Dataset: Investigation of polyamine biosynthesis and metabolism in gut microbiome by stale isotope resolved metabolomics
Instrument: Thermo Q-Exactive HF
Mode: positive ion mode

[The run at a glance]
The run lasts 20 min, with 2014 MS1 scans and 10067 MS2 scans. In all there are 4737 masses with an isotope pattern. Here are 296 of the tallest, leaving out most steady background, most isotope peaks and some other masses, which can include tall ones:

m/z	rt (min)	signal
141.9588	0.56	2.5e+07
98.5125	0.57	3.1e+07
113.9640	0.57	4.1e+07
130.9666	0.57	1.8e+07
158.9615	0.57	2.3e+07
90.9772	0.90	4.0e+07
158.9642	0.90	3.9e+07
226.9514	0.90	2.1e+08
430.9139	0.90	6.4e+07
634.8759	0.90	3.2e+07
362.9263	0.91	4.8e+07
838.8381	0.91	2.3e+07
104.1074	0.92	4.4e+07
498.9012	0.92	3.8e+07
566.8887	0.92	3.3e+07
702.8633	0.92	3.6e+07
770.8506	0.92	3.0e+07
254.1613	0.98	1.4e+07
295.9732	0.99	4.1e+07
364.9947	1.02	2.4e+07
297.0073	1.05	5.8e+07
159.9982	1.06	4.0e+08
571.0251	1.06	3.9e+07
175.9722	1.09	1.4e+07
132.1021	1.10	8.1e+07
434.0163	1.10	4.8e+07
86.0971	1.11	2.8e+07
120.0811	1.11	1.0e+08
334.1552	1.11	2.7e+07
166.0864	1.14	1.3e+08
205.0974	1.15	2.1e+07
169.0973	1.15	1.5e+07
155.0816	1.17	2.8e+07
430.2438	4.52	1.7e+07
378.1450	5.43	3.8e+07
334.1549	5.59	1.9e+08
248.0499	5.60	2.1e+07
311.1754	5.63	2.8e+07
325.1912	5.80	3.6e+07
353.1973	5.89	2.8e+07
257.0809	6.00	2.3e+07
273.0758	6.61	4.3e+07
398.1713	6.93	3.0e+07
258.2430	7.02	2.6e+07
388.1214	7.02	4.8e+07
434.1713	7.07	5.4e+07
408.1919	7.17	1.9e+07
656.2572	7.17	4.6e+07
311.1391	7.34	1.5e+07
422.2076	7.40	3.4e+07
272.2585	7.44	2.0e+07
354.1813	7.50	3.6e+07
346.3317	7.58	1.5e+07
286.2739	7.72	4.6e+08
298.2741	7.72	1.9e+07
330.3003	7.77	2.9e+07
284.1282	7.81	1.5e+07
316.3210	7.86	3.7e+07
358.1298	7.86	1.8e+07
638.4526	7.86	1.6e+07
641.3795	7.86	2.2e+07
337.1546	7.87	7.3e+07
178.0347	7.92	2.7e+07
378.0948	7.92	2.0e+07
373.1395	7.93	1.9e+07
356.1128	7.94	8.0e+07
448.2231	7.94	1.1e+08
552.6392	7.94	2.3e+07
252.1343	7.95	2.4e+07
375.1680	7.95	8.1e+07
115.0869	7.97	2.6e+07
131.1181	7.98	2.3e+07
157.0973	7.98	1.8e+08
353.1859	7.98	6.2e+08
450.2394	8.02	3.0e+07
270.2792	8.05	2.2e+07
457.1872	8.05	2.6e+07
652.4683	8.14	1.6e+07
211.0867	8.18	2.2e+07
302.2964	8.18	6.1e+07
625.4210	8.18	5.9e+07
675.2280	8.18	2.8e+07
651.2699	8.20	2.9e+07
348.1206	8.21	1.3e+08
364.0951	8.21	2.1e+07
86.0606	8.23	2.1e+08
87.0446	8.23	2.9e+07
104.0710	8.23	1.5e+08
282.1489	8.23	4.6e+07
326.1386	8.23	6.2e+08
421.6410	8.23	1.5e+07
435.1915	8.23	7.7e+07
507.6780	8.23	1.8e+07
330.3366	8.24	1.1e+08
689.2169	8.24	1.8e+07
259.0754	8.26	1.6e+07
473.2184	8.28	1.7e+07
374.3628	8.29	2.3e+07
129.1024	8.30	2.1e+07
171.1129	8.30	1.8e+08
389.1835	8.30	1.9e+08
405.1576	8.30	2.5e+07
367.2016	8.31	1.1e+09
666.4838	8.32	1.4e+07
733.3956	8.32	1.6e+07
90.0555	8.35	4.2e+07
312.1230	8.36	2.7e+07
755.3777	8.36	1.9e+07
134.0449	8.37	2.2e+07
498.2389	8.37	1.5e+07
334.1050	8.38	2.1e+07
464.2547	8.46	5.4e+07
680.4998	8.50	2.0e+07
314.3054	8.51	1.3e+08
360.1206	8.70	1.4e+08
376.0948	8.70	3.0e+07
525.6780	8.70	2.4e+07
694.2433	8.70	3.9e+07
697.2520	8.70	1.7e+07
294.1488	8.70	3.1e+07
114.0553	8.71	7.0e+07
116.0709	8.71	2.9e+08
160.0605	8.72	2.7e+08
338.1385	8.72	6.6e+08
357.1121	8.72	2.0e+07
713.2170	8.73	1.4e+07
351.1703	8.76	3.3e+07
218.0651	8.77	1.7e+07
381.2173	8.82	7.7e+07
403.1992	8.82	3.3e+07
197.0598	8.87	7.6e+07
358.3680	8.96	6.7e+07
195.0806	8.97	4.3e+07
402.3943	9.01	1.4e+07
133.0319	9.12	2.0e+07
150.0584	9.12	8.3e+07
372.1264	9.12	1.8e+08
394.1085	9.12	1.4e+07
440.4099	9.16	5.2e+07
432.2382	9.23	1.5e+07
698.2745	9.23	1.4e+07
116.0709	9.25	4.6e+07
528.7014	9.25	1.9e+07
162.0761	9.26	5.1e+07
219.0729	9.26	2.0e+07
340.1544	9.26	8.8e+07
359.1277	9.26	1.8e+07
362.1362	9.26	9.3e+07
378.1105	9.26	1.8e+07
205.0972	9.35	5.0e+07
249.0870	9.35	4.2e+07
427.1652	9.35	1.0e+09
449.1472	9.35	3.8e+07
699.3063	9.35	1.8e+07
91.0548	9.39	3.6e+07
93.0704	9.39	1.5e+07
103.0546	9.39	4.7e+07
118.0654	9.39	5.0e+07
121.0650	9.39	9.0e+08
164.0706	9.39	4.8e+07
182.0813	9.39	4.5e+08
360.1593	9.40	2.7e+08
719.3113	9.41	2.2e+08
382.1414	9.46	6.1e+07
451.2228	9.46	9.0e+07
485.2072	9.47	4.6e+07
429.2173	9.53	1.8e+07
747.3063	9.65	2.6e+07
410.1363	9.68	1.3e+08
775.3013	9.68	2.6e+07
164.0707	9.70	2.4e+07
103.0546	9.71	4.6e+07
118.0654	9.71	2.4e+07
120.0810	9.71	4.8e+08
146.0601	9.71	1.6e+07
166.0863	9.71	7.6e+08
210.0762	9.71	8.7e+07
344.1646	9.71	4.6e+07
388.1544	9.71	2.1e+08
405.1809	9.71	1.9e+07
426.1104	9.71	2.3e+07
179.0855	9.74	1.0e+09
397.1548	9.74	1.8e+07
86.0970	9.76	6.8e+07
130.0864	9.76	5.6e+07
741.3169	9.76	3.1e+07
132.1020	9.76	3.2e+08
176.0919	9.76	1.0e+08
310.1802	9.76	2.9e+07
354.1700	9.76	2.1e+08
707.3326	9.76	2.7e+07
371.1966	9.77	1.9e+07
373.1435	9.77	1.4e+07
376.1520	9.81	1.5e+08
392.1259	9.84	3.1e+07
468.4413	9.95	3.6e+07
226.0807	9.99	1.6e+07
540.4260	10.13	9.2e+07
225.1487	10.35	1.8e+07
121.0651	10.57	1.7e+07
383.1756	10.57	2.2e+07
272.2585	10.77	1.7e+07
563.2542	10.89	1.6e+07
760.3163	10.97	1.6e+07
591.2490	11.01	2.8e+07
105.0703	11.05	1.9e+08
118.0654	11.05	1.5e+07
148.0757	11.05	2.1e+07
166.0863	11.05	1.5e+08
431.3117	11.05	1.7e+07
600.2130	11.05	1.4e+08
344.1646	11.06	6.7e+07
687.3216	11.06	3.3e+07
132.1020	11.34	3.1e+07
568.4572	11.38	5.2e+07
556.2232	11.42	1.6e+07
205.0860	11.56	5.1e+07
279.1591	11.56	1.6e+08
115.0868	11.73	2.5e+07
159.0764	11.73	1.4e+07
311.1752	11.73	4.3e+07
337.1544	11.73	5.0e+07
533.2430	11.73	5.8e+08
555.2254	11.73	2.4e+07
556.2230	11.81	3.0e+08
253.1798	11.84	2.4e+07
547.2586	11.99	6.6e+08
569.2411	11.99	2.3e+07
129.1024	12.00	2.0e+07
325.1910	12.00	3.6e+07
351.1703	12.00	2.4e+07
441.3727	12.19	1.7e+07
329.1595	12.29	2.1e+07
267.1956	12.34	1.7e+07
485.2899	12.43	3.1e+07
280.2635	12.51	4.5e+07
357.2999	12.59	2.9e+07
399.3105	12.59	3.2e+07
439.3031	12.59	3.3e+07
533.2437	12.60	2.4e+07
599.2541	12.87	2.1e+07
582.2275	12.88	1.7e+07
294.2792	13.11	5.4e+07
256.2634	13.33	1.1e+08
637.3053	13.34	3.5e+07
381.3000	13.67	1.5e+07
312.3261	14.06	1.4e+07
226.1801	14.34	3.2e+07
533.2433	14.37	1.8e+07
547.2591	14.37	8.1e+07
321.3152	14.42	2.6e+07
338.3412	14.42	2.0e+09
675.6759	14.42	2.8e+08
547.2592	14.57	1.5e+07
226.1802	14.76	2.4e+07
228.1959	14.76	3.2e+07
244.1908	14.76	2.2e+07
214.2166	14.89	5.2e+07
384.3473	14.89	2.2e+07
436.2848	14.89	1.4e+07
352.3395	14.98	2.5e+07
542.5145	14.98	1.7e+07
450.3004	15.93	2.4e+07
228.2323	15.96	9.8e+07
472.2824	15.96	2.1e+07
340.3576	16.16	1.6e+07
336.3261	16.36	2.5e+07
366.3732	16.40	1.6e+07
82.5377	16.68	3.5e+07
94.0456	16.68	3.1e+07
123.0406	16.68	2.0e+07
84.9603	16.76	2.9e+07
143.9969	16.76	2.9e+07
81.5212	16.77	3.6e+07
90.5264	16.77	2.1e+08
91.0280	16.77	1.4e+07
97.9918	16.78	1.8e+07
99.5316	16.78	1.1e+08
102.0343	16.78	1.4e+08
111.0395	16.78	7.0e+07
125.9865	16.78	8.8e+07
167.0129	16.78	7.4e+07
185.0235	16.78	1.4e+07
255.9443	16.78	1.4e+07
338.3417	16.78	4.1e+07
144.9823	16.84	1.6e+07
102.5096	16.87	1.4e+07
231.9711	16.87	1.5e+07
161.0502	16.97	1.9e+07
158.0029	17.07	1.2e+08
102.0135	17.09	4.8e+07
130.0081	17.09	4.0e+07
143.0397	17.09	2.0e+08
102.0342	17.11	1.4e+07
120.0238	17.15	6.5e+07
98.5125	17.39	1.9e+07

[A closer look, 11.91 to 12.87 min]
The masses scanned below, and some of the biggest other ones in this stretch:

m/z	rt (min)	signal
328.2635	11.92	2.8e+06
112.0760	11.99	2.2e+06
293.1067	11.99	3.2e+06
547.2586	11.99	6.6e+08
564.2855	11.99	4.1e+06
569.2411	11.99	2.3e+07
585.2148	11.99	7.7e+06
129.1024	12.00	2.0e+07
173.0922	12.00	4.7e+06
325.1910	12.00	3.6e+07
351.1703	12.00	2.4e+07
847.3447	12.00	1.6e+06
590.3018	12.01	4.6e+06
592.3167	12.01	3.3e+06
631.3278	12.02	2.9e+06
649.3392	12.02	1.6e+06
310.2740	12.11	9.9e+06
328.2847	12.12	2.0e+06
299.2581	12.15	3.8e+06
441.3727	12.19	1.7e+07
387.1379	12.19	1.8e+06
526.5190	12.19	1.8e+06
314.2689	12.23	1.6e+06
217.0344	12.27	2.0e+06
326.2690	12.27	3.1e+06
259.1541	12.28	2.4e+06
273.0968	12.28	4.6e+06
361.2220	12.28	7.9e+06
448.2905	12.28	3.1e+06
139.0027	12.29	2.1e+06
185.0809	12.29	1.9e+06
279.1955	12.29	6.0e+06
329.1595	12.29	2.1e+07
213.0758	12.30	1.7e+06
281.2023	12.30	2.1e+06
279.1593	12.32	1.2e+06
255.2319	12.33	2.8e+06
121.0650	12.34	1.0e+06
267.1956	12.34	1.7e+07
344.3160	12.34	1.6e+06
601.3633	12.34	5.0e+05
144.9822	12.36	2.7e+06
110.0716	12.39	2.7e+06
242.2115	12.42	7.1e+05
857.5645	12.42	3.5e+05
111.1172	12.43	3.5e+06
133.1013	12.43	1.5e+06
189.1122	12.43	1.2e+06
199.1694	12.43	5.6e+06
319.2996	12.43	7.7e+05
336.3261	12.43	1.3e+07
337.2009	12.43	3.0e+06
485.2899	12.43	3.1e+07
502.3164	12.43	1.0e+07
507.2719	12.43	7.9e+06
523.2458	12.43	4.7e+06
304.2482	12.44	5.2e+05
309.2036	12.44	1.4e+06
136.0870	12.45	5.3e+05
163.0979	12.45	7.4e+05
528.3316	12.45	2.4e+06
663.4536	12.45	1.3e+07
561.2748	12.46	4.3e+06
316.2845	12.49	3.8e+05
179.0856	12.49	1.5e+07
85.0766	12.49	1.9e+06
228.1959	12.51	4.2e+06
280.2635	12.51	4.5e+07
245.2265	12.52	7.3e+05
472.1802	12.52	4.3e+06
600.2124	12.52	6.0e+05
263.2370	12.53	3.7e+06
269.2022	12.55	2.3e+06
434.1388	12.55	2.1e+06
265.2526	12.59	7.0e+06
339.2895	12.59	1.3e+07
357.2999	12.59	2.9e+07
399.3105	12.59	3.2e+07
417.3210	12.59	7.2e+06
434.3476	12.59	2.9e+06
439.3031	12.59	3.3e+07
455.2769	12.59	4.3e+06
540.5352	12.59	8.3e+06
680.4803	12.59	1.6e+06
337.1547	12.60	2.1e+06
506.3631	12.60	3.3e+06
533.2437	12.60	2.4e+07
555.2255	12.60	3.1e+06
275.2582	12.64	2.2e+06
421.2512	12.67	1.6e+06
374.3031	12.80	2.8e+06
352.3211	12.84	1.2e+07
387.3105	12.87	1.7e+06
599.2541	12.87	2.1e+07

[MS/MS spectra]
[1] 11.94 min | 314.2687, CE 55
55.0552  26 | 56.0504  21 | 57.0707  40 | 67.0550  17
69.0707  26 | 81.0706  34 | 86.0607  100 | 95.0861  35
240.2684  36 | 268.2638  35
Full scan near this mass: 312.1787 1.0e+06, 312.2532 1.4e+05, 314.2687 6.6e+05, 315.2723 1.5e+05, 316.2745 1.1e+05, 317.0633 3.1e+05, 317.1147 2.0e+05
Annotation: Composition C18H36NO3+; not identified further. (p = 0.99).
Fragment ions: 55.0552 C4H7+; 56.0504 C3H6N+; 57.0707 C4H9+; 67.0550 C5H7+; 69.0707 C5H9+; 81.0706 C6H9+; 86.0607 C4H8NO+; 95.0861 C7H11+

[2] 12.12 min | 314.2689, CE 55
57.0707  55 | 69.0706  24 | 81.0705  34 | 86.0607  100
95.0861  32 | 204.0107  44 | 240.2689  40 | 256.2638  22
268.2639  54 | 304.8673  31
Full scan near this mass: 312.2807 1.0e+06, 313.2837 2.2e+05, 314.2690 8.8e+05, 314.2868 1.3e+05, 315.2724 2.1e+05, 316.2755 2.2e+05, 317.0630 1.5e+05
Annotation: Composition C18H36NO3+; not identified further. (p = 0.99).
Fragment ions: 57.0707 C4H9+; 69.0706 C5H9+; 81.0705 C6H9+; 86.0607 C4H8NO+; 95.0861 C7H11+; 240.2689 C16H34N+ loss of C2H2O3; 256.2638 C16H34NO+ loss of C2H2O2; 268.2639 C17H34NO+ loss of CH2O2

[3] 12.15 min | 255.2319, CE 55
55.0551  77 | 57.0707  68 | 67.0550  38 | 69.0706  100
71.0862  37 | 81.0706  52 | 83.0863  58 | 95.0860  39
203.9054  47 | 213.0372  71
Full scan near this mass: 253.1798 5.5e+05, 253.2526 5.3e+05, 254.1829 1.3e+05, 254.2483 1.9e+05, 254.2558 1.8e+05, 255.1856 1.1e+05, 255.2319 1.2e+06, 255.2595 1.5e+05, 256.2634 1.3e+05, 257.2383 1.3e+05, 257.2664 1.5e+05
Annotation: Composition C16H31O2+; not identified further. (p = 1.00).
Fragment ions: 55.0551 C4H7+; 57.0707 C4H9+ loss of C12H22O2; 67.0550 C5H7+ loss of C11H24O2; 69.0706 C5H9+ loss of C11H22O2; 71.0862 C5H11+ loss of C11H20O2; 81.0706 C6H9+ loss of C10H22O2; 83.0863 C6H11+ loss of C10H20O2; 95.0860 C7H11+ loss of C9H20O2

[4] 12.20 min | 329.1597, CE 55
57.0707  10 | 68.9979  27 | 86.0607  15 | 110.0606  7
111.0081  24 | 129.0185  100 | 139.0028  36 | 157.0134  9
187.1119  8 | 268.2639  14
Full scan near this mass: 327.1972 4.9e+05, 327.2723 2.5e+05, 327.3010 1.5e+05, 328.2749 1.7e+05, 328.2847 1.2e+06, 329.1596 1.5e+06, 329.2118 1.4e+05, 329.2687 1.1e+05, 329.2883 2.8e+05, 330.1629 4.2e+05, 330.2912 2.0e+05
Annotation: Composition C16H25O7+; not identified further. (p = 0.99). Class: Carboxylic acids and derivatives.
Candidates for C16H26O8 [M+H-H2O]+, with the chance of each: CCCCCCCCOC(=O)CC(O)(CC(=O)OC(C)=O)C(=O)O, p=10%; CCCCOC(=O)CC(O)(CC(=O)OCCCC)C(=O)OC(C)=O, p=9%; CCCCOC(=O)CC(O)(CC(=O)OC(C)=O)C(=O)OCCCC, p=9%; 3-acetyloxycarbonyl-3-hydroxy-5-octoxy-5-oxopentanoic acid, CCCCCCCCOC(=O)CC(O)(CC(=O)O)C(=O)OC(C)=O, p=5%; CCCCC(CC)COC(=O)CC(O)(CC(=O)OC(C)=O)C(=O)O, p=5%; none of these, p=62%
Fragment ions: 57.0707 C4H9+; 68.9979 C3HO2+; 111.0081 C5H3O3+; 129.0185 C5H5O4+; 157.0134 C6H5O5+ loss of C10H20O2; 187.1119 C13H15O+

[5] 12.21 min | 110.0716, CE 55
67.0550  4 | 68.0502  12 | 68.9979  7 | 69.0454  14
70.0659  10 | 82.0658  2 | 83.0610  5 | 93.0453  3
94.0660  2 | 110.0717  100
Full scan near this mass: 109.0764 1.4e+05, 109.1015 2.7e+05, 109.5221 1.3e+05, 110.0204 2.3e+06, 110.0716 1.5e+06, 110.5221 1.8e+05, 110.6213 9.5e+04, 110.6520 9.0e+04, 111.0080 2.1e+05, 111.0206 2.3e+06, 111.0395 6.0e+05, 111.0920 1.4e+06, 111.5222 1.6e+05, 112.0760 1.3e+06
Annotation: Composition C5H8N3+; not identified further. (p = 1.00).
Fragment ions: 68.0502 C4H6N+ loss of CH2N2; 69.0454 C3H5N2+ loss of C2H3N; 70.0659 C4H8N+ loss of CN2; 83.0610 C4H7N2+ loss of HCN; 93.0453 C5H5N2+ loss of NH3; 110.0717 precursor

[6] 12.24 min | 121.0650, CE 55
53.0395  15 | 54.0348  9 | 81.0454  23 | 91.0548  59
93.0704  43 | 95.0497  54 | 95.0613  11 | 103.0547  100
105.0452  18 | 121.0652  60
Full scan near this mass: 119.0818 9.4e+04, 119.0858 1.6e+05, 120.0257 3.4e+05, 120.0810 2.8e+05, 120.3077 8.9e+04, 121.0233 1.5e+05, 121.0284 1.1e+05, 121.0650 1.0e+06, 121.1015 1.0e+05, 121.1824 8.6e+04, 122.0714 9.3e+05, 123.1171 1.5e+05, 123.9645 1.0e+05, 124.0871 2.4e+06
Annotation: Composition C8H9O+; not identified further. Possibly formed in the source. (p = 1.00).
Fragment ions: 53.0395 C4H5+ loss of C4H4O; 91.0548 C7H7+ loss of CH2O; 93.0704 C7H9+ loss of CO; 95.0497 C6H7O+ loss of C2H2; 103.0547 C8H7+ loss of H2O; 121.0652 precursor

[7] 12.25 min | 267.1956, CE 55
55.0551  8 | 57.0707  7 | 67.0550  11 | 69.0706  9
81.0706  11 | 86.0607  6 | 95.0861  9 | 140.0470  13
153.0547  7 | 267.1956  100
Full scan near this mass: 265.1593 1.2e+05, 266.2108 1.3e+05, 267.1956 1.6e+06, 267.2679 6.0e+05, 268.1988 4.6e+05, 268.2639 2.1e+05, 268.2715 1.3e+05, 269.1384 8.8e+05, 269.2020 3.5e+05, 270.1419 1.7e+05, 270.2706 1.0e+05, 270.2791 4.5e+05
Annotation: Likely formula C16H26O3 ([M+H]+, ion C16H27O3+). (p = 0.99). Class: Pyrans.
Fragment ions: 55.0551 C4H7+; 57.0707 C4H9+; 67.0550 C5H7+; 69.0706 C5H9+ loss of C11H18O3; 81.0706 C6H9+ loss of C10H18O3; 95.0861 C7H11+ loss of C9H16O3; 140.0470 C7H8O3+•; 153.0547 C8H9O3+ loss of C8H18; 267.1956 precursor

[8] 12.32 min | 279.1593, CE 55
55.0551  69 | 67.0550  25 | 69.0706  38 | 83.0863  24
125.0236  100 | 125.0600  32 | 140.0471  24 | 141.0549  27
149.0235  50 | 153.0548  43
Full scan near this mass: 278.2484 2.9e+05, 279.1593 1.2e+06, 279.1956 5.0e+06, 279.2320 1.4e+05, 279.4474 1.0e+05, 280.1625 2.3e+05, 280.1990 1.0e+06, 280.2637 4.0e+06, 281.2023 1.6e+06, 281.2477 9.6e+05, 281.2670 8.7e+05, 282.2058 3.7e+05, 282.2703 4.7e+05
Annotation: Composition C16H23O4+; not identified further. (p = 0.99).
Fragment ions: 55.0551 C4H7+; 67.0550 C5H7+; 69.0706 C5H9+; 83.0863 C6H11+ loss of C10H12O4; 125.0236 C6H5O3+ loss of C10H18O; 125.0600 C7H9O2+ loss of C9H14O2; 140.0471 C7H8O3+•; 141.0549 C7H9O3+ loss of C9H14O; 149.0235 C8H5O3+ loss of C8H18O; 153.0548 C8H9O3+ loss of C8H14O

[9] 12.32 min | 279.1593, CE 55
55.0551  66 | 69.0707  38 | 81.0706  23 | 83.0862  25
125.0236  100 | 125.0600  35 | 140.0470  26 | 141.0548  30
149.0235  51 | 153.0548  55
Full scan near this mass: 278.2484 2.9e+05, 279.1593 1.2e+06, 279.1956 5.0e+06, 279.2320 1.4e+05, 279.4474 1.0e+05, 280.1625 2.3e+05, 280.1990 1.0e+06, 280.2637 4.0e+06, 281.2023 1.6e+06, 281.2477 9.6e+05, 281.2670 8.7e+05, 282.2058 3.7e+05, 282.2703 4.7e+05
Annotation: Composition C16H23O4+; not identified further. (p = 0.99).
Fragment ions: 55.0551 C4H7+; 69.0707 C5H9+; 81.0706 C6H9+ loss of C10H14O4; 83.0862 C6H11+ loss of C10H12O4; 125.0236 C6H5O3+ loss of C10H18O; 125.0600 C7H9O2+ loss of C9H14O2; 140.0470 C7H8O3+•; 141.0548 C7H9O3+ loss of C9H14O; 149.0235 C8H5O3+ loss of C8H18O; 153.0548 C8H9O3+ loss of C8H14O

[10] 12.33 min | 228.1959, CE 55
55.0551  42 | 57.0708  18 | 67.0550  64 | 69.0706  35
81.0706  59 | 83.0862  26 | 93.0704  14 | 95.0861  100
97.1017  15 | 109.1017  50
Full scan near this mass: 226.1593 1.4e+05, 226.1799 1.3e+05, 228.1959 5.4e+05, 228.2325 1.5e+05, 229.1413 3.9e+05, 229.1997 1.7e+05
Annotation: Composition C13H26NO2+; not identified further. (p = 1.00).
Fragment ions: 55.0551 C4H7+ loss of C9H19NO2; 57.0708 C4H9+ loss of C9H17NO2; 67.0550 C5H7+ loss of C8H19NO2; 69.0706 C5H9+ loss of C8H17NO2; 81.0706 C6H9+ loss of C7H17NO2; 83.0862 C6H11+ loss of C7H15NO2; 93.0704 C7H9+; 95.0861 C7H11+ loss of C6H15NO2; 97.1017 C7H13+ loss of C6H13NO2; 109.1017 C8H13+ loss of C5H13NO2

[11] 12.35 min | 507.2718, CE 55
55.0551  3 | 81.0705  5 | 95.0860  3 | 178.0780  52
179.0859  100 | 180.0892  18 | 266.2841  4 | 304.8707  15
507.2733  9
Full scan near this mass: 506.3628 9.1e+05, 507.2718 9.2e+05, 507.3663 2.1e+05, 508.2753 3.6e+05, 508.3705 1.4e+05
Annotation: Tentatively CCCc1ccc(C2OC(C(O)CO)C3OC(c4ccc(CCC)cc4)OC(CCC)C3O2)cc1 (C29H40O6, [M+Na]+). This ion alone may not settle the call. (p = 0.56).
Fragment ions: 81.0705 C6H9+; 178.0780 C14H10+•; 179.0859 C14H11+; 507.2733 precursor

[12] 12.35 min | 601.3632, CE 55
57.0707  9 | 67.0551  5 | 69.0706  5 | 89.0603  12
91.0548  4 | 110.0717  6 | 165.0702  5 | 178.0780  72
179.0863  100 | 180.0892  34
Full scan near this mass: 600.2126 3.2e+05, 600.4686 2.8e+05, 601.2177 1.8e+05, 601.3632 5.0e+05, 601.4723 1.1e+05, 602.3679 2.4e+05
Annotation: Small ions: 110.0717 C5H8N3+, 89.0603 C4H9O2+, 67.0551 C5H7+, 57.0707 C4H9+.

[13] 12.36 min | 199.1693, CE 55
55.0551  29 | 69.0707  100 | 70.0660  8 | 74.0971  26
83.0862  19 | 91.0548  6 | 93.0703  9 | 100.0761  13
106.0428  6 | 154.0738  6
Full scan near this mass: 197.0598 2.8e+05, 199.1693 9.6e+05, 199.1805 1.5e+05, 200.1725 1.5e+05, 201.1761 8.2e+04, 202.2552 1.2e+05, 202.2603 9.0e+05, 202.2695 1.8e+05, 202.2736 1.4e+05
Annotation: Composition C12H23O2+; not identified further. (p = 0.99).
Candidates for C12H22O2 [M+H]+, with the chance of each: Citronellyl acetate, CC(=O)OCCC(C)CCC=C(C)C, p=19%; Citronellyloxyacetaldehyde, CC(C)=CCCC(C)CCOCC=O, p=10%; 5-Dodecanolide, CCCCCCCC1CCCC(=O)O1, p=8%; [(3R)-3,7-dimethyloct-7-enyl] acetate, C=C(C)CCCC(C)CCOC(C)=O, p=4%; none of these, p=59%
Fragment ions: 55.0551 C4H7+ loss of C8H16O2; 69.0707 C5H9+ loss of C7H14O2; 83.0862 C6H11+ loss of C6H12O2; 91.0548 C7H7+; 93.0703 C7H9+

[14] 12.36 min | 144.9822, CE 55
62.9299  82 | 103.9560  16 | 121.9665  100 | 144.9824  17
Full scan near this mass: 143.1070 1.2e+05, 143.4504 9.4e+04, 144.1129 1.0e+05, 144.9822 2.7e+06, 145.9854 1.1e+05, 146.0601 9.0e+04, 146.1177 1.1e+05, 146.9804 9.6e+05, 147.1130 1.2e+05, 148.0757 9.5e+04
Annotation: Likely inorganic or metal-containing ion. (p = 0.80)

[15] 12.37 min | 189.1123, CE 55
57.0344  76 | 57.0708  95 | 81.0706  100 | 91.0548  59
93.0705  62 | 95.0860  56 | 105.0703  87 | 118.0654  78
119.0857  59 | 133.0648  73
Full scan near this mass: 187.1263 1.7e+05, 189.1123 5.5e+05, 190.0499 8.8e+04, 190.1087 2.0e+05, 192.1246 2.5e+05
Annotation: Likely formula C9H16O4 ([M+H]+, ion C9H17O4+). (p = 0.78).
Fragment ions: 57.0344 C3H5O+ loss of C6H12O3; 57.0708 C4H9+ loss of C5H8O4; 81.0706 C6H9+ loss of C3H8O4; 91.0548 C7H7+; 93.0705 C7H9+; 95.0860 C7H11+ loss of C2H6O4; 105.0703 C8H9+

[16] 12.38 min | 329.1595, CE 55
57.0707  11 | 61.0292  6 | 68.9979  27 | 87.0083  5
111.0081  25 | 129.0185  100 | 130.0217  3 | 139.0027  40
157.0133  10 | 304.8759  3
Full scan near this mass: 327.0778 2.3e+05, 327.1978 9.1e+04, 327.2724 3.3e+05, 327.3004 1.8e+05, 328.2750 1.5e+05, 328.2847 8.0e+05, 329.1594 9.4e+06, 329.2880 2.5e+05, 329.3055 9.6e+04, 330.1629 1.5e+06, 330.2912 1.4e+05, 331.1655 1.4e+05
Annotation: Composition C16H25O7+; not identified further. (p = 0.99).
Candidates for C16H26O8 [M+H-H2O]+, with the chance of each: CCCCCCCCOC(=O)CC(O)(CC(=O)OC(C)=O)C(=O)O, p=10%; CCCCOC(=O)CC(O)(CC(=O)OCCCC)C(=O)OC(C)=O, p=9%; CCCCOC(=O)CC(O)(CC(=O)OC(C)=O)C(=O)OCCCC, p=9%; 3-acetyloxycarbonyl-3-hydroxy-5-octoxy-5-oxopentanoic acid, CCCCCCCCOC(=O)CC(O)(CC(=O)O)C(=O)OC(C)=O, p=5%; CCCCC(CC)COC(=O)CC(O)(CC(=O)OC(C)=O)C(=O)O, p=5%; none of these, p=62%
Fragment ions: 57.0707 C4H9+; 61.0292 C2H5O2+; 68.9979 C3HO2+; 87.0083 C3H3O3+; 111.0081 C5H3O3+; 129.0185 C5H5O4+; 157.0133 C6H5O5+ loss of C10H20O2

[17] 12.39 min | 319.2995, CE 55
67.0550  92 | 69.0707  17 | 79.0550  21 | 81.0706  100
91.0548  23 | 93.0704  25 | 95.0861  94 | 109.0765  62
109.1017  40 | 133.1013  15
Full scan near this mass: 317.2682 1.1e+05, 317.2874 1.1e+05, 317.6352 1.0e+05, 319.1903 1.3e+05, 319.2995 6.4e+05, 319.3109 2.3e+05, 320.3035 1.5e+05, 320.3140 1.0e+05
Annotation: Composition C22H39O+; not identified further. (p = 1.00).
Fragment ions: 67.0550 C5H7+; 69.0707 C5H9+; 79.0550 C6H7+; 81.0706 C6H9+; 91.0548 C7H7+; 93.0704 C7H9+; 95.0861 C7H11+; 109.1017 C8H13+; 133.1013 C10H13+ loss of C12H26O

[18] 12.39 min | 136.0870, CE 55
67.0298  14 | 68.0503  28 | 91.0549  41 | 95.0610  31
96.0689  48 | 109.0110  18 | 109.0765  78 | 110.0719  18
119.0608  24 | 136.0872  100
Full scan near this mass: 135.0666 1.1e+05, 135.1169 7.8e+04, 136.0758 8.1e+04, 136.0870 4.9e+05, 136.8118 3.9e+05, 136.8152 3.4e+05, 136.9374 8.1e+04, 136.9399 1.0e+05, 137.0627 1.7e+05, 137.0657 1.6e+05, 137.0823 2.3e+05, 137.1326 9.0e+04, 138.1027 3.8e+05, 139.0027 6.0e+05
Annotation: Composition C7H10N3+; not identified further. (p = 1.00).
Fragment ions: 67.0298 C3H3N2+ loss of C4H7N; 68.0503 C4H6N+ loss of C3H4N2; 95.0610 C5H7N2+ loss of C2H3N; 109.0765 C6H9N2+ loss of HCN; 110.0719 C5H8N3+ loss of C2H2; 119.0608 C7H7N2+ loss of NH3; 136.0872 precursor

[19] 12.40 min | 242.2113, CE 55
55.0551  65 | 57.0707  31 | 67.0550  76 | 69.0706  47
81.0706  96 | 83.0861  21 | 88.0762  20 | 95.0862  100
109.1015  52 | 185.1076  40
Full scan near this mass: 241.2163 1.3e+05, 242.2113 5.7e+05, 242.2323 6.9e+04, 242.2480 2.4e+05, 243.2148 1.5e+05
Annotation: Composition C14H28NO2+; not identified further. (p = 0.99).
Fragment ions: 55.0551 C4H7+ loss of C10H21NO2; 57.0707 C4H9+ loss of C10H19NO2; 67.0550 C5H7+ loss of C9H21NO2; 69.0706 C5H9+ loss of C9H19NO2; 81.0706 C6H9+ loss of C8H19NO2; 83.0861 C6H11+ loss of C8H17NO2; 95.0862 C7H11+ loss of C7H17NO2; 109.1015 C8H13+ loss of C6H15NO2

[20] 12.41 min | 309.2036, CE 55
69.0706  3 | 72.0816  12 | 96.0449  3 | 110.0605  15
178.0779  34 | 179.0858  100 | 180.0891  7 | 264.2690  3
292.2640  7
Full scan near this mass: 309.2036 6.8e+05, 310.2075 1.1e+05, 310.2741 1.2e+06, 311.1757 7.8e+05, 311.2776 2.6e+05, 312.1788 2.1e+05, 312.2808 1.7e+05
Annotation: Composition C16H30NaO4+; not identified further. This ion alone may not settle the call. Some main peaks are unassigned, so the spectrum may be mixed.

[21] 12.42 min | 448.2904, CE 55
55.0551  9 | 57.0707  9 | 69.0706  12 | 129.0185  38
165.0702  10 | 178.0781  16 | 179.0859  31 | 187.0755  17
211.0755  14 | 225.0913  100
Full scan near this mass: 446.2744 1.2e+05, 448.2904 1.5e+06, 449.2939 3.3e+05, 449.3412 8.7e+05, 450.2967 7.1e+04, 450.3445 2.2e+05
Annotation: Small ions: 69.0706 C5H9+, 57.0707 C4H9+.

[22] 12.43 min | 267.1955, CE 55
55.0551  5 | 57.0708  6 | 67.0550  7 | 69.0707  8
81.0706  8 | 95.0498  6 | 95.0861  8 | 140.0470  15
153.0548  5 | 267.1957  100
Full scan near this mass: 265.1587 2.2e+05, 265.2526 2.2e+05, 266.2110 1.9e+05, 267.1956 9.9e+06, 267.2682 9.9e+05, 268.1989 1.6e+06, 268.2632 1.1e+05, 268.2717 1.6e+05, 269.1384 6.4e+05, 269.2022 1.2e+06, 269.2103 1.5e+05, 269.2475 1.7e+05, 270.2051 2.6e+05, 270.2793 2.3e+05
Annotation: Composition C16H27O3+; not identified further. (p = 1.00).
Fragment ions: 55.0551 C4H7+; 57.0708 C4H9+; 67.0550 C5H7+; 69.0707 C5H9+ loss of C11H18O3; 81.0706 C6H9+ loss of C10H18O3; 95.0498 C6H7O+ loss of C10H20O2; 95.0861 C7H11+ loss of C9H16O3; 140.0470 C7H8O3+•; 153.0548 C8H9O3+ loss of C8H18; 267.1957 precursor

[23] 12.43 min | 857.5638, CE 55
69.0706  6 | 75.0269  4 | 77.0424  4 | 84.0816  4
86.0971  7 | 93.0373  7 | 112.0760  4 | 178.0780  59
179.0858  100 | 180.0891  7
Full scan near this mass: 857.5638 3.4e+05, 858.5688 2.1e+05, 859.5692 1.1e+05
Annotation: Small ions: 86.0971 C5H12N+, 69.0706 C5H9+.

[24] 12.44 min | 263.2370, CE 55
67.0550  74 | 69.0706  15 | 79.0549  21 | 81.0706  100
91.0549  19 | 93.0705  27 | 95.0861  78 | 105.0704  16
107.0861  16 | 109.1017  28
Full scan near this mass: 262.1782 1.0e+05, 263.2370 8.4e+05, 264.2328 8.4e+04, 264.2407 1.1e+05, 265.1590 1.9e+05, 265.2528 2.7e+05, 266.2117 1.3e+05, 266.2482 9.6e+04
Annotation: Composition C18H31O+; not identified further. (p = 1.00).
Fragment ions: 67.0550 C5H7+ loss of C13H24O; 69.0706 C5H9+ loss of C13H22O; 79.0549 C6H7+ loss of C12H24O; 81.0706 C6H9+ loss of C12H22O; 91.0549 C7H7+ loss of C11H24O; 93.0705 C7H9+ loss of C11H22O; 95.0861 C7H11+ loss of C11H20O; 105.0704 C8H9+ loss of C10H22O; 107.0861 C8H11+ loss of C10H20O; 109.1017 C8H13+ loss of C10H18O

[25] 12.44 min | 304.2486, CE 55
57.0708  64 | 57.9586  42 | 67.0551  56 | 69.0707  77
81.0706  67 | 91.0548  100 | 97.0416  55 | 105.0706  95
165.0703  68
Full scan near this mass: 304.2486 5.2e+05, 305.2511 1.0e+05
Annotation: Tentative composition C16H34NO4+. (p = 0.68).
Fragment ions: 57.0708 C4H9+; 67.0551 C5H7+; 69.0707 C5H9+; 81.0706 C6H9+; 91.0548 C7H7+; 105.0706 C8H9+

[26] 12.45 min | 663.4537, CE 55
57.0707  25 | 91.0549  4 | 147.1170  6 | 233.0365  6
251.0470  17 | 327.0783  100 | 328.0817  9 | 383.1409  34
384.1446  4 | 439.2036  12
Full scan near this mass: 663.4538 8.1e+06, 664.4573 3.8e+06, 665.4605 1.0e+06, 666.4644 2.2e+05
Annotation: Likely formula C42H63O4P ([M+H]+, ion C42H64O4P+).

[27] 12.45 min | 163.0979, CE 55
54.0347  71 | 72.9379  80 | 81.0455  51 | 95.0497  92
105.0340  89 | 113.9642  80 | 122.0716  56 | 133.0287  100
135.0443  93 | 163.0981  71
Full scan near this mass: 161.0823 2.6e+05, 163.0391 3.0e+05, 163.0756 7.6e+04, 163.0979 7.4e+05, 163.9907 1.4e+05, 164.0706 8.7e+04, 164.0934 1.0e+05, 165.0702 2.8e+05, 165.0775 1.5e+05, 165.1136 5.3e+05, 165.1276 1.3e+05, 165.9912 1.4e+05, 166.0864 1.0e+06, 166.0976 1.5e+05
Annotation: Composition C8H11N4+; not identified further. Some main peaks are unassigned, so the spectrum may be mixed.

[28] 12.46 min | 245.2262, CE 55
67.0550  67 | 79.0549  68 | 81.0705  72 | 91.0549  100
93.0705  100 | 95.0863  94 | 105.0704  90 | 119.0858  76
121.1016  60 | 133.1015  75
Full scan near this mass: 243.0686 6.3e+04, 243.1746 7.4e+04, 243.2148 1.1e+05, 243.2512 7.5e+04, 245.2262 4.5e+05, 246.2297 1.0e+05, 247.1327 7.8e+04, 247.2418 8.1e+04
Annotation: Appears at about the same time as scan 24, and together they fit one molecule, C18H30O, as [M+H]+ there and [M+H-H2O]+ here. The ion is then C18H29+.
Fragment ions: 67.0550 C5H7+ loss of C13H22; 79.0549 C6H7+ loss of C12H22; 81.0705 C6H9+ loss of C12H20; 91.0549 C7H7+ loss of C11H22; 93.0705 C7H9+ loss of C11H20; 95.0863 C7H11+ loss of C11H18; 105.0704 C8H9+ loss of C10H20; 119.0858 C9H11+ loss of C9H18; 121.1016 C9H13+ loss of C9H16; 133.1015 C10H13+ loss of C8H16

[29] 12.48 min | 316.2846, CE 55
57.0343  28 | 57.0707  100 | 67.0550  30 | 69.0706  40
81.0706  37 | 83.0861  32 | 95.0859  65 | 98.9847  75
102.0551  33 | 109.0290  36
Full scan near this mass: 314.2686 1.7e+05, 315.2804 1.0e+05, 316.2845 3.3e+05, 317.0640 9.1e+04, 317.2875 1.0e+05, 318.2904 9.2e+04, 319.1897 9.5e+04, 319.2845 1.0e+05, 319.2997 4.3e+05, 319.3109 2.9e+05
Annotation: Composition C18H38NO3+; not identified further. (p = 0.93).
Fragment ions: 57.0343 C3H5O+; 57.0707 C4H9+; 67.0550 C5H7+; 69.0706 C5H9+; 81.0706 C6H9+; 83.0861 C6H11+; 95.0859 C7H11+; 102.0551 C4H8NO2+

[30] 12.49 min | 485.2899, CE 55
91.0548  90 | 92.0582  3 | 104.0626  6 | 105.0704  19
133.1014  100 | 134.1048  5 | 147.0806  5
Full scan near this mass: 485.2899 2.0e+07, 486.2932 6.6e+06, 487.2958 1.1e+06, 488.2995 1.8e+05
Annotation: Elutes with scan 11, and the two masses fit one molecule, C29H40O6, as [M+Na]+ there and [M+H]+ here. C29H40O6, [M+H]+: CCCc1ccc(C2OC(C(O)CO)C3OC(c4ccc(CCC)cc4)OC(CCC)C3O2)cc1 or an isomer (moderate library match).
Fragment ions: 91.0548 C7H7+; 105.0704 C8H9+; 133.1014 C10H13+; 147.0806 C10H11O+

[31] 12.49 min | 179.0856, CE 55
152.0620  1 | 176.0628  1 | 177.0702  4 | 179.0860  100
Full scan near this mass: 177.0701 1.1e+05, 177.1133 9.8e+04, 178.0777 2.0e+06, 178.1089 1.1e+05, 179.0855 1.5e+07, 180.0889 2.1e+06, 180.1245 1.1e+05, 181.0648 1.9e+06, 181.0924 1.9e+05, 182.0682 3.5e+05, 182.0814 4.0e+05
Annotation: Composition C14H11+; not identified further.

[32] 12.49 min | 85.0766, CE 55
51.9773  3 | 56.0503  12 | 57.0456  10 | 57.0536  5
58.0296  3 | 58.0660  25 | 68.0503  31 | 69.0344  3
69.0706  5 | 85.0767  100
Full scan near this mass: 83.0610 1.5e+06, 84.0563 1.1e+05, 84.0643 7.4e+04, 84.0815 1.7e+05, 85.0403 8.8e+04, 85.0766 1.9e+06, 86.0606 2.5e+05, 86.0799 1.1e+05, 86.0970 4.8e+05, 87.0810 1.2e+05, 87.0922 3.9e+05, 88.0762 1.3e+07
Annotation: Losses from the precursor: NH3 to 68.0503, HCN to 58.0660, C2H4 to 57.0456. Small ions: 68.0503 C4H6N+, 58.0660 C3H8N+, 56.0503 C3H6N+.

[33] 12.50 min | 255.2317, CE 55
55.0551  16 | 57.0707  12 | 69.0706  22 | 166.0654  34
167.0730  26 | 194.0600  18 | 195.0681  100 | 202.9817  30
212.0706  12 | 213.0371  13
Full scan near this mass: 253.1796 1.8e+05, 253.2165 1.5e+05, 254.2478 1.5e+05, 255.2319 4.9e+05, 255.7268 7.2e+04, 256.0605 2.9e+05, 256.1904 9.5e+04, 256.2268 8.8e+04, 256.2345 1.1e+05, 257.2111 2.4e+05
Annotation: Tentative composition C16H31O2+. Some main peaks are unassigned, so the spectrum may be mixed.

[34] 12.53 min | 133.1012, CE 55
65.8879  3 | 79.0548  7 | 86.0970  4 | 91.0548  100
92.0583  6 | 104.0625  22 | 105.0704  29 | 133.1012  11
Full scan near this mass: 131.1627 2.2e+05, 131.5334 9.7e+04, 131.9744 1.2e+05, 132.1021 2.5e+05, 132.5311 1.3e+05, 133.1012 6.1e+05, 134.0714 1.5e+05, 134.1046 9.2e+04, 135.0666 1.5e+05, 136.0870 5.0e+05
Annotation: Composition C10H13+; not identified further. (p = 0.99).
Fragment ions: 79.0548 C6H7+ loss of C4H6; 91.0548 C7H7+ loss of C3H6; 104.0625 C8H8+•; 105.0704 C8H9+ loss of C2H4; 133.1012 precursor

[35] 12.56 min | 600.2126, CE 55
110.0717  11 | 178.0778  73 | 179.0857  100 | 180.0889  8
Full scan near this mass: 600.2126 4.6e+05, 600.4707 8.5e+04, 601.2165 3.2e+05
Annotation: Tentative composition C36H30N3O6+. (p = 0.79).
Fragment ions: 110.0717 C5H8N3+; 178.0778 C14H10+•; 179.0857 C14H11+

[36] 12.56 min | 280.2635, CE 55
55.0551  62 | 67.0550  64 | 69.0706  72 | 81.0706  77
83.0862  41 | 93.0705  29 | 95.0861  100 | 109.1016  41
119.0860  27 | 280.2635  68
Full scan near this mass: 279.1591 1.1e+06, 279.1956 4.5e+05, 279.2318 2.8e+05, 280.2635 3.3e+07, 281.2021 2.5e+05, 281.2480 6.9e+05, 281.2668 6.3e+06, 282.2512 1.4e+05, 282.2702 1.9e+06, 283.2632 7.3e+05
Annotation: Comes out with scan 24, and the two masses fit one molecule, C18H30O, as [M+H]+ there and [M+NH4]+ here. That would make the ion C18H34NO+.
Fragment ions: 55.0551 C4H7+; 67.0550 C5H7+; 69.0706 C5H9+; 81.0706 C6H9+ loss of C12H25NO; 83.0862 C6H11+ loss of C12H23NO; 93.0705 C7H9+ loss of C11H25NO; 95.0861 C7H11+ loss of C11H23NO; 109.1016 C8H13+ loss of C10H21NO; 119.0860 C9H11+; 280.2635 precursor

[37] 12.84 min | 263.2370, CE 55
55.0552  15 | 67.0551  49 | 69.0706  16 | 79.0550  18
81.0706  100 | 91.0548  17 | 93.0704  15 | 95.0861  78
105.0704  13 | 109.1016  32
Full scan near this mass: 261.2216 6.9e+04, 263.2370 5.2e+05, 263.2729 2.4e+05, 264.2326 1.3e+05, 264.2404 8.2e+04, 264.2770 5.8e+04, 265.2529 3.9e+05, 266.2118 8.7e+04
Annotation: Composition C18H31O+; not identified further. (p = 1.00). Class: Fatty Acyls.
Fragment ions: 55.0552 C4H7+; 67.0551 C5H7+ loss of C13H24O; 69.0706 C5H9+ loss of C13H22O; 79.0550 C6H7+ loss of C12H24O; 81.0706 C6H9+ loss of C12H22O; 91.0548 C7H7+ loss of C11H24O; 93.0704 C7H9+ loss of C11H22O; 95.0861 C7H11+ loss of C11H20O; 105.0704 C8H9+ loss of C10H22O; 109.1016 C8H13+ loss of C10H18O

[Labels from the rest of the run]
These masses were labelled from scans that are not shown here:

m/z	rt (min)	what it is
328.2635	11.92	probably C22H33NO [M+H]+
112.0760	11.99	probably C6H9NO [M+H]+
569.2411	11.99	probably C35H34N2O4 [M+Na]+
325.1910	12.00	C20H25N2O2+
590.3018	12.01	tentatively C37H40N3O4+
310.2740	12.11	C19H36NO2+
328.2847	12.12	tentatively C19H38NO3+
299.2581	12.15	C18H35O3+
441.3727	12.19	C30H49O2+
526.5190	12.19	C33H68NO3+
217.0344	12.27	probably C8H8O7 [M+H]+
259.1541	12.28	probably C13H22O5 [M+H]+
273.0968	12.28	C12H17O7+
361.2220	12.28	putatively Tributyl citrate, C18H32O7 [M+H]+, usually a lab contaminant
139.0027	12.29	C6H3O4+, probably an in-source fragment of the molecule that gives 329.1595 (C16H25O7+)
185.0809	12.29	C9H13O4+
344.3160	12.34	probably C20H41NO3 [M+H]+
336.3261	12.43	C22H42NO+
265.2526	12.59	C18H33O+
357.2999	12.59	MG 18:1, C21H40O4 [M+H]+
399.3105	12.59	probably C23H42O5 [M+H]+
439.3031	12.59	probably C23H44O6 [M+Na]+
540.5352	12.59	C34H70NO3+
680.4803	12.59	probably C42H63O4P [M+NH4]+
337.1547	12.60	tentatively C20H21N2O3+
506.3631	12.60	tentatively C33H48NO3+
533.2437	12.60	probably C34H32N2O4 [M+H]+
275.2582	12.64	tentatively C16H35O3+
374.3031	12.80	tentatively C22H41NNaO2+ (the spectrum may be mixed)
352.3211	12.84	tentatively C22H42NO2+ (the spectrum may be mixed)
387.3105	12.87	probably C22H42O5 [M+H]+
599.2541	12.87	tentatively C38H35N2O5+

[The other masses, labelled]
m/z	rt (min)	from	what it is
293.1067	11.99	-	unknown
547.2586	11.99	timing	probably [M+H]+ of the molecule that gives 569.2411 (C35H34N2O4)
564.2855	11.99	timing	probably [M+NH4]+ of the molecule that gives 569.2411 (C35H34N2O4)
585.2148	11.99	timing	probably [M+K]+ of the molecule that gives 569.2411 (C35H34N2O4)
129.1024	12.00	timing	probably [M+NH4]+ of the molecule that gives 112.0760 (C6H9NO)
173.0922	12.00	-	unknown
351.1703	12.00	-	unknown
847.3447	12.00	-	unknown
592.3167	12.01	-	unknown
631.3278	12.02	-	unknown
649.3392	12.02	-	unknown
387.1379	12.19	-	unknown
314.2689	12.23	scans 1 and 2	C18H36NO3+
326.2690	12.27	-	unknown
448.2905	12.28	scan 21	unknown
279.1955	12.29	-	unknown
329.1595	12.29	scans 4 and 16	C16H25O7+
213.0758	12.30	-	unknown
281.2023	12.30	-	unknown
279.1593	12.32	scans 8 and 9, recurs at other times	C16H23O4+ (perhaps background, or a peak's tail)
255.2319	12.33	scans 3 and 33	C16H31O2+
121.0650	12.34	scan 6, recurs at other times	C8H9O+ (perhaps background, or a peak's tail)
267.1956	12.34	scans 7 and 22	probably C16H26O3 [M+H]+
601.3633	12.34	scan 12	unknown
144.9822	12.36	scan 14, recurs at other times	probably an inorganic or metal-containing ion (perhaps background, or a peak's tail)
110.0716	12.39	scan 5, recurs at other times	C5H8N3+ (perhaps background, or a peak's tail)
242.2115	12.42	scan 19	C14H28NO2+
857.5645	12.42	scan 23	unknown
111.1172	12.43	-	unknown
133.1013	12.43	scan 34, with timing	C10H13+, probably an in-source fragment of the molecule that gives 485.2899 (C29H40O6)
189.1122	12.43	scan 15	probably C9H16O4 [M+H]+
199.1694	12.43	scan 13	C12H23O2+
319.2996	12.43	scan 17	C22H39O+
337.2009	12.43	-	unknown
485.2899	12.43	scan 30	tentatively CCCc1ccc(C2OC(C(O)CO)C3OC(c4ccc(CCC)cc4)OC(CCC)C3O2)cc1 or an isomer, C29H40O6 [M+H]+
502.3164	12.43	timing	probably [M+NH4]+ of the molecule that gives 485.2899 (C29H40O6)
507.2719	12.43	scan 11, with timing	probably [M+Na]+ of the molecule that gives 485.2899 (C29H40O6)
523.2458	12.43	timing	probably [M+K]+ of the molecule that gives 485.2899 (C29H40O6)
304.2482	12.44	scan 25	tentatively C16H34NO4+
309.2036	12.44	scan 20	probably C16H30NaO4+ (the spectrum may be mixed)
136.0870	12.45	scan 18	C7H10N3+
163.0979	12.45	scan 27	probably C8H11N4+ (the spectrum may be mixed)
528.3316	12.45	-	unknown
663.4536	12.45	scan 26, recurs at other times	probably C42H63O4P [M+H]+ (perhaps background, or a peak's tail)
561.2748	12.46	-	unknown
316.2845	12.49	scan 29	C18H38NO3+
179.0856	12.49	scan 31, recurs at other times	probably C14H11+ (perhaps background, or a peak's tail)
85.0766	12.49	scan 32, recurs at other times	unknown (perhaps background, or a peak's tail)
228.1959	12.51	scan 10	C13H26NO2+
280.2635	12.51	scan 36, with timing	probably [M+NH4]+ of the molecule that gives 263.2370 (C18H30O)
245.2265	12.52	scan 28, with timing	probably [M+H-H2O]+ of the molecule that gives 263.2370 (C18H30O)
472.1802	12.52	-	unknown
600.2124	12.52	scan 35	tentatively C36H30N3O6+
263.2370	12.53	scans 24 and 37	C18H31O+, which with 280.2635 and 245.2265 fits [M+H]+ of C18H30O
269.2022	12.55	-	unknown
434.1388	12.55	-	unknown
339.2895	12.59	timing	probably [M+H-H2O]+ of the molecule that gives 357.2999 (MG 18:1)
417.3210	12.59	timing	probably [M+H]+ of the molecule that gives 439.3031 (C23H44O6)
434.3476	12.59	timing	probably [M+NH4]+ of the molecule that gives 439.3031 (C23H44O6)
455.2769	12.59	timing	probably [M+K]+ of the molecule that gives 439.3031 (C23H44O6)
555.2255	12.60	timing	probably [M+Na]+ of the molecule that gives 533.2437 (C34H32N2O4)
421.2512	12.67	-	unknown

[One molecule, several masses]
- At 11.99 min, 4 masses probably come from one molecule, C35H34N2O4: 569.2411 [M+Na]+, 547.2586 [M+H]+, 564.2855 [M+NH4]+ and 585.2148 [M+K]+.
- At 11.99 min, 2 masses probably come from one molecule, C6H9NO: 112.0760 [M+H]+ and 129.1024 [M+NH4]+.
- At 12.43 min, 5 masses probably come from one molecule, tentatively CCCc1ccc(C2OC(C(O)CO)C3OC(c4ccc(CCC)cc4)OC(CCC)C3O2)cc1 or an isomer (C29H40O6): 485.2899 [M+H]+, 507.2719 [M+Na]+, 502.3164 [M+NH4]+, 523.2458 [M+K]+ and 133.1013 fragment.
- At 12.53 min, 3 masses probably come from one molecule, C18H30O: 263.2370 [M+H]+, 280.2635 [M+NH4]+ and 245.2265 [M+H-H2O]+.
- At 12.59 min, 2 masses probably come from one molecule, MG 18:1 (C21H40O4): 357.2999 [M+H]+ and 339.2895 [M+H-H2O]+.
- At 12.59 min, 4 masses probably come from one molecule, C23H44O6: 439.3031 [M+Na]+, 417.3210 [M+H]+, 434.3476 [M+NH4]+ and 455.2769 [M+K]+.
- At 12.60 min, 2 masses probably come from one molecule, C34H32N2O4: 533.2437 [M+H]+ and 555.2255 [M+Na]+.